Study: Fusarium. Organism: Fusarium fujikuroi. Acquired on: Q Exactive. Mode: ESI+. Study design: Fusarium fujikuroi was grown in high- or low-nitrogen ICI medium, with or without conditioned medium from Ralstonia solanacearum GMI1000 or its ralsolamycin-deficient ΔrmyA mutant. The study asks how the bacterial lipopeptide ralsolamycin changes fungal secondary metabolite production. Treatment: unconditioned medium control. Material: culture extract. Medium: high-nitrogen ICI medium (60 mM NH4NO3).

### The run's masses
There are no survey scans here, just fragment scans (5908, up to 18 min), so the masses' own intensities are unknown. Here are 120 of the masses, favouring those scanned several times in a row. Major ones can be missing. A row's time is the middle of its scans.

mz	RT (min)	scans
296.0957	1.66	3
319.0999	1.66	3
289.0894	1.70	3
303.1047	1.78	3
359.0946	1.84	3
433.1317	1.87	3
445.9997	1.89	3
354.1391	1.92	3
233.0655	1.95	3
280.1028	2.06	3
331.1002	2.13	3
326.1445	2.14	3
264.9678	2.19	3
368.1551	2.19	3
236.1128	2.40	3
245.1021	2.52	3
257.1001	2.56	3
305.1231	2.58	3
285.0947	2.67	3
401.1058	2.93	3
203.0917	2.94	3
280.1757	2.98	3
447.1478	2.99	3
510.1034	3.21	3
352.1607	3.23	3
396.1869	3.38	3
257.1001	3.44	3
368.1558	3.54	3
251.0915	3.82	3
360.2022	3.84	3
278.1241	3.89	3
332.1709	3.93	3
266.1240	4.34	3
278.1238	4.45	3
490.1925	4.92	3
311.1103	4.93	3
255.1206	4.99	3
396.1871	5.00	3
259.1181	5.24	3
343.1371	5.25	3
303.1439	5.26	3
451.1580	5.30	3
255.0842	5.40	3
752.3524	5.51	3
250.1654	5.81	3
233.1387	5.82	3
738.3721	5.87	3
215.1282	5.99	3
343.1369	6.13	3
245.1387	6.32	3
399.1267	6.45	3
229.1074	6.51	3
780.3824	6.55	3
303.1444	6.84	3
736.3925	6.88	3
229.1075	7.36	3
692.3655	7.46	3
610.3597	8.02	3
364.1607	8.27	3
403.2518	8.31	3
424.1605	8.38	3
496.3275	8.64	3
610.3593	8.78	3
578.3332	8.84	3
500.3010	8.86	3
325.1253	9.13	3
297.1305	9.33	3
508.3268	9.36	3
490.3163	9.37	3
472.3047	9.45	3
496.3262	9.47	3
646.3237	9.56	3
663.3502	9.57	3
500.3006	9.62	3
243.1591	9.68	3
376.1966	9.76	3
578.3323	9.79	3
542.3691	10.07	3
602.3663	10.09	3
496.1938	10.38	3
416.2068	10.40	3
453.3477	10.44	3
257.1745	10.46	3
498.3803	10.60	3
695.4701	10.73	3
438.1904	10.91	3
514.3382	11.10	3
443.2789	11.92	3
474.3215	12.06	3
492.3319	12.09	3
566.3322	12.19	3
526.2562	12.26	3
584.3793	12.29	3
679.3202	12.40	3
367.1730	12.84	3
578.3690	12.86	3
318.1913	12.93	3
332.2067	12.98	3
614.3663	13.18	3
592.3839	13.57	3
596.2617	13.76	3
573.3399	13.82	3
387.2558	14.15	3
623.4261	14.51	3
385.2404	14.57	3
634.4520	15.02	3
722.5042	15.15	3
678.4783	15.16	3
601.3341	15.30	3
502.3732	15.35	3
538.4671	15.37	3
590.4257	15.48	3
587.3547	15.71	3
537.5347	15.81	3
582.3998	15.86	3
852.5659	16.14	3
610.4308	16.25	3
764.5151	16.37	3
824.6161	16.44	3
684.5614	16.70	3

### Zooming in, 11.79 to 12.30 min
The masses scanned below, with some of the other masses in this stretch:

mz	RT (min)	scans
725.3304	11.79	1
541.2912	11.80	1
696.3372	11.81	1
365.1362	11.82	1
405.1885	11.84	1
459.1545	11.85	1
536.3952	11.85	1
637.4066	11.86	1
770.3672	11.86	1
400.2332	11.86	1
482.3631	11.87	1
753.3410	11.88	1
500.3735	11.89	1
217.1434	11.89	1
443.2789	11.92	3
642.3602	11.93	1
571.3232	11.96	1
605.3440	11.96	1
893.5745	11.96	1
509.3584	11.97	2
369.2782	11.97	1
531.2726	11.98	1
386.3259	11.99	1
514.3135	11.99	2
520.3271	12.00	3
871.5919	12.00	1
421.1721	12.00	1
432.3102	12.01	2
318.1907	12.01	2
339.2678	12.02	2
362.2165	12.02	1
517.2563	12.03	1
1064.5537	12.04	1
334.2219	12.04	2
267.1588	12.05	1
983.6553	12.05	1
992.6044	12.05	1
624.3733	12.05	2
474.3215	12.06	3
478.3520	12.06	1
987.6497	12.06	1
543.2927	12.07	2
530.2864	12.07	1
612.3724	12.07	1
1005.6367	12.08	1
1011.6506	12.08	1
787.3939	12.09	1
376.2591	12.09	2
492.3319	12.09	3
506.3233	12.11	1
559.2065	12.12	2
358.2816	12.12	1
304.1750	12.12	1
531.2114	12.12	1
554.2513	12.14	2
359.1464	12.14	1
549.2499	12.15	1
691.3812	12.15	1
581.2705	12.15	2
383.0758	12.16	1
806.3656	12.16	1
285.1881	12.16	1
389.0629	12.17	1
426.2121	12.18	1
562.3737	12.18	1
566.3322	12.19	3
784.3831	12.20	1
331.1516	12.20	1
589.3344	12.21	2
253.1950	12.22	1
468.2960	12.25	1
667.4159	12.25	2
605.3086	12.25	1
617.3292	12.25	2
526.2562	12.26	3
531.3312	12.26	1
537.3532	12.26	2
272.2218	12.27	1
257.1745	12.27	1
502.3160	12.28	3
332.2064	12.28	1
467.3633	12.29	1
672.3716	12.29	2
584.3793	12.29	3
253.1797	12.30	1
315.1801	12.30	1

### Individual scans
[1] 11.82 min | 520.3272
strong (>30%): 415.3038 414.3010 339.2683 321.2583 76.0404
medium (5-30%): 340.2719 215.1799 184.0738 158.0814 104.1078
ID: C29H46NO7+; most likely C29H45NO7 as [M+H]+. No structure assigned.
Possible structures for C29H45NO7 [M+H]+ (probability):
- CC(=O)C(=O)OC1CCC2(C)C(CCC3C2CC(O)C2(C)C(C(C)CCC(=O)NCC(=O)O)CCC32)C1 (in silico) 10%
- something else 90%
Peak assignments:
- 414.3010 C26H40NO3+ loss of C3H6O4
- 339.2683 C24H35O+ loss of C5H11NO6
- 321.2583 C24H33+ loss of C5H13NO7
- 215.1799 C16H23+
- 158.0814 C7H12NO3+
- 104.1078 C5H14NO+
- 76.0404 C2H6NO2+

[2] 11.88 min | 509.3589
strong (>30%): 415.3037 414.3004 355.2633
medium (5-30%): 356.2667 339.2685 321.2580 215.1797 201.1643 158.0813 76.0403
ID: C28H49N2O6+; most likely C28H45NO6 as [M+NH4]+. No structure assigned.

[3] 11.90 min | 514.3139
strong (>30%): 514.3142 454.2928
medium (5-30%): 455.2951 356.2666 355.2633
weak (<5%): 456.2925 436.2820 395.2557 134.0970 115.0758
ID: Comes out with scan 2, and the two masses fit one molecule, C28H45NO6, as [M+NH4]+ there and [M+Na]+ here. The ion is then C28H45NNaO6+.
Peak assignments:
- 514.3142 C28H45NNaO6+ (precursor)
- 454.2928 C26H41NNaO4+ loss of C2H4O2
- 436.2820 C26H39NNaO3+ loss of C2H6O3
- 395.2557 C24H36NaO3+ loss of C4H9NO3

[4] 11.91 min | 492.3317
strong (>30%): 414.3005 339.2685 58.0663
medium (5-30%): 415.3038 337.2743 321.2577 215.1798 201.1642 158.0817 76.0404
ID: C28H46NO6+; most likely C28H45NO6 as [M+H]+. No structure assigned. Likely class: Steroids and steroid derivatives.
Peak assignments:
- 414.3005 C26H40NO3+ loss of C2H6O3
- 339.2685 C24H35O+ loss of C4H11NO5
- 337.2743 C21H37O3+ loss of C7H9NO3
- 215.1798 C16H23+
- 201.1642 C15H21+
- 158.0817 C7H12NO3+
- 76.0404 C2H6NO2+
- 58.0663 C3H8N+

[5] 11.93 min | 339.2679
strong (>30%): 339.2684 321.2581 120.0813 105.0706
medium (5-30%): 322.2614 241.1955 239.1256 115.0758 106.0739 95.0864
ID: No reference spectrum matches. No formula scored well. Neutral losses: H2O to 321.2581. Fragments with one fitting formula: 120.0813 C8H10N+, 105.0706 C8H9+, 95.0864 C7H11+. Often a marker: 120.0813 (phenylalanine immonium); isomers are possible.

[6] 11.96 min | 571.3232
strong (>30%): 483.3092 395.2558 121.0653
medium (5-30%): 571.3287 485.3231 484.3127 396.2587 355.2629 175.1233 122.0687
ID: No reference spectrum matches. Tentative formulas, best first: C28H47N2O10+, score 0.10. Neutral losses: C3H2O3 to 485.3231. Fragments with one fitting formula: 121.0653 C8H9O+.

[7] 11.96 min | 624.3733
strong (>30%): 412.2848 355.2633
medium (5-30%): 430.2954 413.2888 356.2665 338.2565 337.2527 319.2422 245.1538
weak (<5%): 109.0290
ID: Ion formula probably C33H54NO10+.
Peak assignments:
- 430.2954 C26H40NO4+ loss of C7H14O6
- 412.2848 C26H38NO3+
- 355.2633 C24H35O2+
- 337.2527 C24H33O+
- 319.2422 C24H31+
- 245.1538 C16H21O2+
- 109.0290 C6H5O2+

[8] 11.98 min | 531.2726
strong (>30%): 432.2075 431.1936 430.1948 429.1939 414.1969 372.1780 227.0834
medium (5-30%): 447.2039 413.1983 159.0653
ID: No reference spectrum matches. Tentative formulas, best first: C25H43N2O8S+, score 0.15.

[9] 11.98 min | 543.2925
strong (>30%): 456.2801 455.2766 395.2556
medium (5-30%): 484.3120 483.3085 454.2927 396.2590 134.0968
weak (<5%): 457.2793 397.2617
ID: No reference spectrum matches. Tentative formulas, best first: C26H43N2O10+, score 0.09. Fragments with one fitting formula: 134.0968 C9H12N+.

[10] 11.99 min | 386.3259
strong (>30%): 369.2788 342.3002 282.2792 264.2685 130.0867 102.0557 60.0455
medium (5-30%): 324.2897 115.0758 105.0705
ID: Ion formula C22H44NO4+; adduct and structure open.
Peak assignments:
- 342.3002 C20H40NO3+ loss of C2H4O
- 324.2897 C20H38NO2+ loss of C2H6O2
- 282.2792 C18H36NO+ loss of C4H8O3
- 264.2685 C18H34N+ loss of C4H10O4
- 130.0867 C6H12NO2+
- 115.0758 C6H11O2+
- 105.0705 C8H9+
- 102.0557 C4H8NO2+
- 60.0455 C2H6NO+

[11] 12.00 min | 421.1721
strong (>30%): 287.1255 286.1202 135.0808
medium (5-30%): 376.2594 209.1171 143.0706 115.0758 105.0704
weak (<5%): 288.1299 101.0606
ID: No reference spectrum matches. Tentative formulas, best first: C19H25N4O7+, score 0.11. Fragments with one fitting formula: 105.0704 C8H9+.

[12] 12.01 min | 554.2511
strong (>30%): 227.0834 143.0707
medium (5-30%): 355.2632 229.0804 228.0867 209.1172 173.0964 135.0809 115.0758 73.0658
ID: Ion formula probably C28H41ClNO8+.
Peak assignments:
- 355.2632 C24H35O2+ loss of C4H6ClNO6
- 227.0834 C12H16ClO2+
- 209.1172 C12H17O3+
- 173.0964 C12H13O+
- 135.0809 C9H11O+
- 115.0758 C6H11O2+
- 73.0658 C4H9O+

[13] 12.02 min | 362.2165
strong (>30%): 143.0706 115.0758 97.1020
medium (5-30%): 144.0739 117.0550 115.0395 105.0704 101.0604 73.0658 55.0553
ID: C17H32NO7+; most likely C17H28O7 as [M+NH4]+. No structure assigned.
Peak assignments:
- 117.0550 C5H9O3+
- 115.0758 C6H11O2+
- 115.0395 C5H7O3+
- 105.0704 C8H9+
- 101.0604 C5H9O2+
- 97.1020 C7H13+
- 73.0658 C4H9O+
- 55.0553 C4H7+

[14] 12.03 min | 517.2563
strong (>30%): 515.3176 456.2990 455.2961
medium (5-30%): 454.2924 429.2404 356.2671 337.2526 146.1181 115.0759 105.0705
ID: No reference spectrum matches. No formula scored well. Fragments with one fitting formula: 115.0759 C6H11O2+, 105.0705 C8H9+.

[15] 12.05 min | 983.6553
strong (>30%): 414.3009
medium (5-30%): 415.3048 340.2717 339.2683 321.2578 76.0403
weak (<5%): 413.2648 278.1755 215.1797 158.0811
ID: Appears at about the same time as scan 2, and the two masses fit one molecule, C28H45NO6, as [M+NH4]+ there and [2M+H]+ here. That would make the ion C56H91N2O12+.
Peak assignments:
- 414.3009 C26H40NO3+
- 339.2683 C24H35O+
- 321.2578 C24H33+
- 215.1797 C16H23+
- 76.0403 C2H6NO2+

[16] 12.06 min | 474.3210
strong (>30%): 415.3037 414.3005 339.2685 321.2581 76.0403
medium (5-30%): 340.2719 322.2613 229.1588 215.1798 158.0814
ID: Ion formula C28H44NO5+; adduct and structure open.
Peak assignments:
- 414.3005 C26H40NO3+ loss of C2H4O2
- 339.2685 C24H35O+ loss of C4H9NO4
- 321.2581 C24H33+ loss of C4H11NO5
- 229.1588 C16H21O+
- 215.1798 C16H23+
- 158.0814 C7H12NO3+
- 76.0403 C2H6NO2+

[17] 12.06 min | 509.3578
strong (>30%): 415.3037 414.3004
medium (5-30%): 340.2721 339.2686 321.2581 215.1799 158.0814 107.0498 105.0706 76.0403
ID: C28H49N2O6+; most likely C28H45NO6 as [M+NH4]+. No structure assigned.
Possible structures for C28H45NO6 [M+NH4]+ (probability):
- CC(=O)OC1CCC2(C)C(C1)CC(O)C1C2CCC2(C)C(C(C)CCC(=O)NCC(=O)O)CCC12 (in silico) 10%
- CC(=O)OC1CC2CC(O)CCC2(C)C2CCC3(C)C(C(C)CCC(=O)NCC(=O)O)CCC3C12 (in silico) 3%
- something else 87%
Peak assignments:
- 414.3004 C26H40NO3+
- 215.1799 C16H23+
- 158.0814 C7H12NO3+
- 107.0498 C7H7O+
- 105.0706 C8H9+
- 76.0403 C2H6NO2+

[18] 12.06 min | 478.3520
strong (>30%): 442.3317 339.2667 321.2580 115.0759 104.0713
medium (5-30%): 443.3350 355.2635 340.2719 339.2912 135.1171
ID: C28H48NO5+; most likely C28H47NO5 as [M+H]+. No structure assigned.
Peak assignments:
- 442.3317 C28H44NO3+ loss of 2 H2O
- 339.2912 C21H39O3+ loss of C7H9NO2
- 135.1171 C10H15+
- 115.0759 C6H11O2+
- 104.0713 C4H10NO2+

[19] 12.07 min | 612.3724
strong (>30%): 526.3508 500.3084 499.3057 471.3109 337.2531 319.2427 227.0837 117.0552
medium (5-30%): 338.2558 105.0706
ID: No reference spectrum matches. No formula scored well. Fragments with one fitting formula: 117.0552 C5H9O3+, 105.0706 C8H9+.

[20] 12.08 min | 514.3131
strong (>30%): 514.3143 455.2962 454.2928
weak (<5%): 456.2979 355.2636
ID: This mass peaks at the same time as that of scan 2, and together they fit one molecule, C28H45NO6, as [M+NH4]+ there and [M+Na]+ here. That would make the ion C28H45NNaO6+.
Peak assignments:
- 514.3143 C28H45NNaO6+ (precursor)
- 454.2928 C26H41NNaO4+ loss of C2H4O2

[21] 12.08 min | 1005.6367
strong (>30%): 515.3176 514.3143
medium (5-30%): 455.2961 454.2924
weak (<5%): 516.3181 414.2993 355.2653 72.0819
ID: Elutes with scan 4, and together they fit one molecule, C28H45NO6, as [M+H]+ there and [2M+Na]+ here. The ion is then C56H90N2NaO12+.

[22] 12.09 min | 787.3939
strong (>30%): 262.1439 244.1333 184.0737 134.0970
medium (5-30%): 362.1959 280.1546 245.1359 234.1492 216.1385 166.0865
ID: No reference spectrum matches. No formula scored well. Fragments with one fitting formula: 134.0970 C9H12N+.

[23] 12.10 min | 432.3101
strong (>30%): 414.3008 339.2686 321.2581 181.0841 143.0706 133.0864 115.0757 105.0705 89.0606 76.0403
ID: Likely glycodeoxycholic acid, CC(CCC(=O)NCC(=O)O)C1CCC2C3CCC4CC(O)CCC4(C)C3CC(O)C12C or a close isomer (C26H43NO5, [M+H-H2O]+). Likely class: Steroids and steroid derivatives.
Possible structures for C26H43NO5 [M+H-H2O]+ (probability):
- glycodeoxycholic acid, CC(CCC(=O)NCC(=O)O)C1CCC2C3CCC4CC(O)CCC4(C)C3CC(O)C12C 16%
- Glycoursodeoxycholic acid, CC(CCC(=O)NCC(=O)O)C1CCC2C3C(O)CC4CC(O)CCC4(C)C3CCC12C 5%
- something else 79%
Peak assignments:
- 414.3008 C26H40NO3+ loss of H2O
- 339.2686 C24H35O+ loss of C2H7NO3
- 321.2581 C24H33+
- 115.0757 C6H11O2+
- 105.0705 C8H9+
- 76.0403 C2H6NO2+

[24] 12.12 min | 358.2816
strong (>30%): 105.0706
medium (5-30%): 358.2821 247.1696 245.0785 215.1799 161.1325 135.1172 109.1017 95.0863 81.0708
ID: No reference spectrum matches. No formula scored well. Fragments with one fitting formula: 161.1325 C12H17+, 135.1172 C10H15+, 109.1017 C8H13+, 105.0706 C8H9+, 95.0863 C7H11+, 81.0708 C6H9+.

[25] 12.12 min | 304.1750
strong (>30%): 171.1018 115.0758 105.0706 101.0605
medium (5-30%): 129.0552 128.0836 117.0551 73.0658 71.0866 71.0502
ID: C14H26NO6+; most likely C14H22O6 as [M+NH4]+. No structure assigned.
Peak assignments:
- 171.1018 C9H15O3+ loss of C5H11NO3
- 129.0552 C6H9O3+ loss of C8H17NO3
- 117.0551 C5H9O3+ loss of C9H17NO3
- 115.0758 C6H11O2+ loss of C8H15NO4
- 105.0706 C8H9+
- 101.0605 C5H9O2+
- 73.0658 C4H9O+
- 71.0866 C5H11+
- 71.0502 C4H7O+

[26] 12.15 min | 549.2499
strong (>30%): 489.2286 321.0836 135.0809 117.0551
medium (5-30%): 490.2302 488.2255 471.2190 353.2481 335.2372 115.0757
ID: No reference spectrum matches. No formula scored well. Fragments with one fitting formula: 117.0551 C5H9O3+.

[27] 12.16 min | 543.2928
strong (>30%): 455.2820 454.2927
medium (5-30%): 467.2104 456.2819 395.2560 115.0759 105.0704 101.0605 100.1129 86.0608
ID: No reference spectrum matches. No formula scored well. Fragments with one fitting formula: 115.0759 C6H11O2+, 105.0704 C8H9+, 101.0605 C5H9O2+, 100.1129 C6H14N+, 86.0608 C4H8NO+.

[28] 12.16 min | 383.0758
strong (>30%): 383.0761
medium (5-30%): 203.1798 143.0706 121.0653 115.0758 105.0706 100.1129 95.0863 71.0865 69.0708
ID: Ion formula probably C20H15O8+. This ion alone may not settle the call.

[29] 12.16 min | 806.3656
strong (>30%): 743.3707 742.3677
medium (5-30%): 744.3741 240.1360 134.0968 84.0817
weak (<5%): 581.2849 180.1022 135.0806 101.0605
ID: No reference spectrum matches. No formula scored well. Fragments with one fitting formula: 134.0968 C9H12N+, 84.0817 C5H10N+.

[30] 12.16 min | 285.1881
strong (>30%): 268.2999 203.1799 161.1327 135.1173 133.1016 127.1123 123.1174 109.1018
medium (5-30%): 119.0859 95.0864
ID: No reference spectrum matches. No formula scored well. Fragments with one fitting formula: 135.1173 C10H15+, 123.1174 C9H15+, 109.1018 C8H13+, 95.0864 C7H11+.

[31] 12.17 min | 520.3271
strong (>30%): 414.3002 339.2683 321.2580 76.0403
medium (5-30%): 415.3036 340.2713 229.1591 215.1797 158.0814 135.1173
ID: C29H46NO7+; most likely C29H45NO7 as [M+H]+. No structure assigned.
Possible structures for C29H45NO7 [M+H]+ (probability):
- CC(=O)C(=O)OC1CCC2(C)C(CCC3C2CC(O)C2(C)C(C(C)CCC(=O)NCC(=O)O)CCC32)C1 (in silico) 10%
- something else 90%
Peak assignments:
- 414.3002 C26H40NO3+ loss of C3H6O4
- 339.2683 C24H35O+ loss of C5H11NO6
- 321.2580 C24H33+ loss of C5H13NO7
- 229.1591 C16H21O+
- 215.1797 C16H23+
- 158.0814 C7H12NO3+
- 135.1173 C10H15+
- 76.0403 C2H6NO2+

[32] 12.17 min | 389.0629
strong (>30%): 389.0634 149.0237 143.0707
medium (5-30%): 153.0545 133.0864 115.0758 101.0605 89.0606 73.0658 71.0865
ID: C17H18KO8+; most likely C17H18O8 as [M+K]+. No structure assigned. A better scan would help confirm this.
Peak assignments:
- 389.0634 C17H18KO8+ (precursor)
- 153.0545 C8H9O3+
- 149.0237 C8H5O3+
- 133.0864 C6H13O3+
- 115.0758 C6H11O2+
- 101.0605 C5H9O2+
- 89.0606 C4H9O2+
- 73.0658 C4H9O+
- 71.0865 C5H11+

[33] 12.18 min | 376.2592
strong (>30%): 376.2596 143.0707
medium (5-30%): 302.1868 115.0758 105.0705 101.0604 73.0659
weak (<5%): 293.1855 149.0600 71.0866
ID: C21H34N3O3+; most likely C21H33N3O3 as [M+H]+. No structure assigned.
Possible structures for C21H33N3O3 [M+H]+ (probability):
- CC(C)(C)C(=O)Nc1cc(NC(=O)C(C)(C)C)cc(NC(=O)C(C)(C)C)c1 34%
- something else 66%
Peak assignments:
- 376.2596 C21H34N3O3+ (precursor)
- 302.1868 C17H24N3O2+ loss of C4H10O
- 293.1855 C16H25N2O3+ loss of C5H9N
- 149.0600 C9H9O2+
- 115.0758 C6H11O2+
- 105.0705 C8H9+
- 101.0604 C5H9O2+
- 73.0659 C4H9O+
- 71.0866 C5H11+

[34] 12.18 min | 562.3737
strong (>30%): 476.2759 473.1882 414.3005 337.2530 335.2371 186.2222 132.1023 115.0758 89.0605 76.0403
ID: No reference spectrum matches. No formula scored well. Fragments with one fitting formula: 89.0605 C4H9O2+, 76.0403 C2H6NO2+. Often a marker: 89.0605 (polyethylene glycol unit); isomers are possible.

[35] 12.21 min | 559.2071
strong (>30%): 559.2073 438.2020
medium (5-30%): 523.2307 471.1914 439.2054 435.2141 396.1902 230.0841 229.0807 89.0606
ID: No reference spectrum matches. No formula scored well. Neutral losses: HCl to 523.2307. Fragments with one fitting formula: 89.0606 C4H9O2+. Often a marker: 89.0606 (polyethylene glycol unit); isomers are possible.

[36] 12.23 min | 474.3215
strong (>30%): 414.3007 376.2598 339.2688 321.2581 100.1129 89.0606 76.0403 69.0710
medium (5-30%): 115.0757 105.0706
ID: Ion formula probably C28H44NO5+.
Peak assignments:
- 414.3007 C26H40NO3+ loss of C2H4O2
- 339.2688 C24H35O+ loss of C4H9NO4
- 321.2581 C24H33+ loss of C4H11NO5
- 115.0757 C6H11O2+
- 105.0706 C8H9+
- 100.1129 C6H14N+
- 76.0403 C2H6NO2+
- 69.0710 C5H9+

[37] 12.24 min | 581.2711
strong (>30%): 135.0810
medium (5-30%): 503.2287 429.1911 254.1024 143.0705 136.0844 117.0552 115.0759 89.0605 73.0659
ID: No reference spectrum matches. Tentative formulas, best first: C27H42N4O8P+, score 0.09; C28H41N2O11+, score 0.08. Neutral losses: C6H6 to 503.2287. Fragments with one fitting formula: 117.0552 C5H9O3+, 115.0759 C6H11O2+, 89.0605 C4H9O2+, 73.0659 C4H9O+.

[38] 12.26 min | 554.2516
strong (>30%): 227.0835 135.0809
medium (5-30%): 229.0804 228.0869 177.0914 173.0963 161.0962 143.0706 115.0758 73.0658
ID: Ion formula probably C28H41ClNO8+.
Peak assignments:
- 227.0835 C12H16ClO2+
- 177.0914 C11H13O2+
- 173.0963 C12H13O+
- 161.0962 C11H13O+
- 135.0809 C9H11O+
- 115.0758 C6H11O2+
- 73.0658 C4H9O+

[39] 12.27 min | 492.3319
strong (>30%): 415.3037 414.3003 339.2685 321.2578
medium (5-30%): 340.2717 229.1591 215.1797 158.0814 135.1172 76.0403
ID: C28H46NO6+; most likely C28H45NO6 as [M+H]+. No structure assigned.
Peak assignments:
- 414.3003 C26H40NO3+ loss of C2H6O3
- 339.2685 C24H35O+ loss of C4H11NO5
- 229.1591 C16H21O+
- 215.1797 C16H23+
- 158.0814 C7H12NO3+
- 135.1172 C10H15+
- 76.0403 C2H6NO2+

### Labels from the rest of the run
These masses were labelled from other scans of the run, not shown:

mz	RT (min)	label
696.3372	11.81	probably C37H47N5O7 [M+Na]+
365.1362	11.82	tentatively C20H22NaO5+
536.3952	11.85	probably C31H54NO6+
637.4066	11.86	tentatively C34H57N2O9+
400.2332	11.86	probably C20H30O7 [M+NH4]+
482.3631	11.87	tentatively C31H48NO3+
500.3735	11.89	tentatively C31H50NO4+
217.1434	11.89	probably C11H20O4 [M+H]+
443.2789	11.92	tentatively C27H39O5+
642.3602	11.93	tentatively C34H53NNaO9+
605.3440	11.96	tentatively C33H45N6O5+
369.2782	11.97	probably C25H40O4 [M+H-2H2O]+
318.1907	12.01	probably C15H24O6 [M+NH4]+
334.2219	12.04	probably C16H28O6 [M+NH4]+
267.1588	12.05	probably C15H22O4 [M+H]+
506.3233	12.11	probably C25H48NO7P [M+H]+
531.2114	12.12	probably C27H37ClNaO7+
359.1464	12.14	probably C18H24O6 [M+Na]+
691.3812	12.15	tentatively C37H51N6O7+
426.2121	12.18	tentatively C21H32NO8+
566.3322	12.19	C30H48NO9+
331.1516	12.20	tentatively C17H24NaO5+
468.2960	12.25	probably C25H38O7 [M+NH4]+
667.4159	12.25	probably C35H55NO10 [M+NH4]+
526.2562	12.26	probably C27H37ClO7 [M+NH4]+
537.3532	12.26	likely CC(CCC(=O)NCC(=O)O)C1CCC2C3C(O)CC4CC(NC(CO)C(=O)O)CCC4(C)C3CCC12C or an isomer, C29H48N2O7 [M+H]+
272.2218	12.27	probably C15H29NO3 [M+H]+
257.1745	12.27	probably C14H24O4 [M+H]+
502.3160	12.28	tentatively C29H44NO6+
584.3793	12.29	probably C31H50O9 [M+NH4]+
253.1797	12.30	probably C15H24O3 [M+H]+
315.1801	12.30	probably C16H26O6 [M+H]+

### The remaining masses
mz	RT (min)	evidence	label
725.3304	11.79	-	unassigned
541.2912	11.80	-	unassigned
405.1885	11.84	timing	probably [M+Na]+ of the molecule that gives 400.2332 (C20H30O7)
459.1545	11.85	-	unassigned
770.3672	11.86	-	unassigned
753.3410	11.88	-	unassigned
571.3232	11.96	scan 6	unassigned
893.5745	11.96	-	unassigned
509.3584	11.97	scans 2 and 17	probably C28H45NO6 [M+NH4]+
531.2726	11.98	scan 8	unassigned
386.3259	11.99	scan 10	C22H44NO4+
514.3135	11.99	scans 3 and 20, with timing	probably [M+Na]+ of the molecule that gives 509.3584 (C28H45NO6)
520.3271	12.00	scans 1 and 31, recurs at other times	probably C29H45NO7 [M+H]+ (perhaps background, or a peak's tail)
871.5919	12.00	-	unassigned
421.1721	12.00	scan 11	unassigned
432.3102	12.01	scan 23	likely glycodeoxycholic acid or an isomer, C26H43NO5 [M+H-H2O]+
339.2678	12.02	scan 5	unassigned
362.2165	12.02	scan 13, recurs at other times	probably C17H28O7 [M+NH4]+ (perhaps background, or a peak's tail)
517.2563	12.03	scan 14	unassigned
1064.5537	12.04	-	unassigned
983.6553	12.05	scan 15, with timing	probably [2M+H]+ of the molecule that gives 492.3319 (C28H45NO6)
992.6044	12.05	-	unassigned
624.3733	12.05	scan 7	tentatively C33H54NO10+
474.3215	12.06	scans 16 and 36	C28H44NO5+
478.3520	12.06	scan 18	probably C28H47NO5 [M+H]+
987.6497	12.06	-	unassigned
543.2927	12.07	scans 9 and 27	unassigned
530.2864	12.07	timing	probably [M+K]+ of the molecule that gives 492.3319 (C28H45NO6)
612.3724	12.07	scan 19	unassigned
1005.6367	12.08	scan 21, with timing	probably [2M+Na]+ of the molecule that gives 492.3319 (C28H45NO6)
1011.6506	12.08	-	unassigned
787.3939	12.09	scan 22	unassigned
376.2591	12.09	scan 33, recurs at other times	probably C21H33N3O3 [M+H]+ (perhaps background, or a peak's tail)
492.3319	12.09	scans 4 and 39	probably C28H45NO6 [M+H]+
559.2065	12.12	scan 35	unassigned
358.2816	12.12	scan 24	unassigned
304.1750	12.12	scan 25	probably C14H22O6 [M+NH4]+
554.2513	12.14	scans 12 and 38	tentatively C28H41ClNO8+
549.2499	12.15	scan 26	unassigned
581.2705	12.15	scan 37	unassigned
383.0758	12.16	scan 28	tentatively C20H15O8+
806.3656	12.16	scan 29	unassigned
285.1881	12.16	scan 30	unassigned
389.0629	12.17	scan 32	probably C17H18O8 [M+K]+
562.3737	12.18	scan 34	unassigned
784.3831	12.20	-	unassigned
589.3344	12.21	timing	probably [M+Na]+ of the molecule that gives 584.3793 (C31H50O9)
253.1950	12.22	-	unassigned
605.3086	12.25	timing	probably [M+K]+ of the molecule that gives 584.3793 (C31H50O9)
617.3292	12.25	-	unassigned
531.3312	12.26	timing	probably [M+H-2H2O]+ of the molecule that gives 584.3793 (C31H50O9)
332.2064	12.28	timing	probably [M+NH4]+ of the molecule that gives 315.1801 (C16H26O6)
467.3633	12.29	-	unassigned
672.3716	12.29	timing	probably [M+Na]+ of the molecule that gives 667.4159 (C35H55NO10)

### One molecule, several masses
- At 11.86 min, 2 masses probably come from one molecule, C20H30O7: 400.2332 [M+NH4]+ and 405.1885 [M+Na]+.
- At 11.97 min, 2 masses probably come from one molecule, C28H45NO6: 509.3584 [M+NH4]+ and 514.3135 [M+Na]+.
- At 12.09 min, 4 masses probably come from one molecule, C28H45NO6: 492.3319 [M+H]+, 530.2864 [M+K]+, 983.6553 [2M+H]+ and 1005.6367 [2M+Na]+.
- At 12.25 min, 2 masses probably come from one molecule, C35H55NO10: 667.4159 [M+NH4]+ and 672.3716 [M+Na]+.
- At 12.29 min, 4 masses probably come from one molecule, C31H50O9: 584.3793 [M+NH4]+, 589.3344 [M+Na]+, 605.3086 [M+K]+ and 531.3312 [M+H-2H2O]+.
- At 12.30 min, 2 masses probably come from one molecule, C16H26O6: 315.1801 [M+H]+ and 332.2064 [M+NH4]+.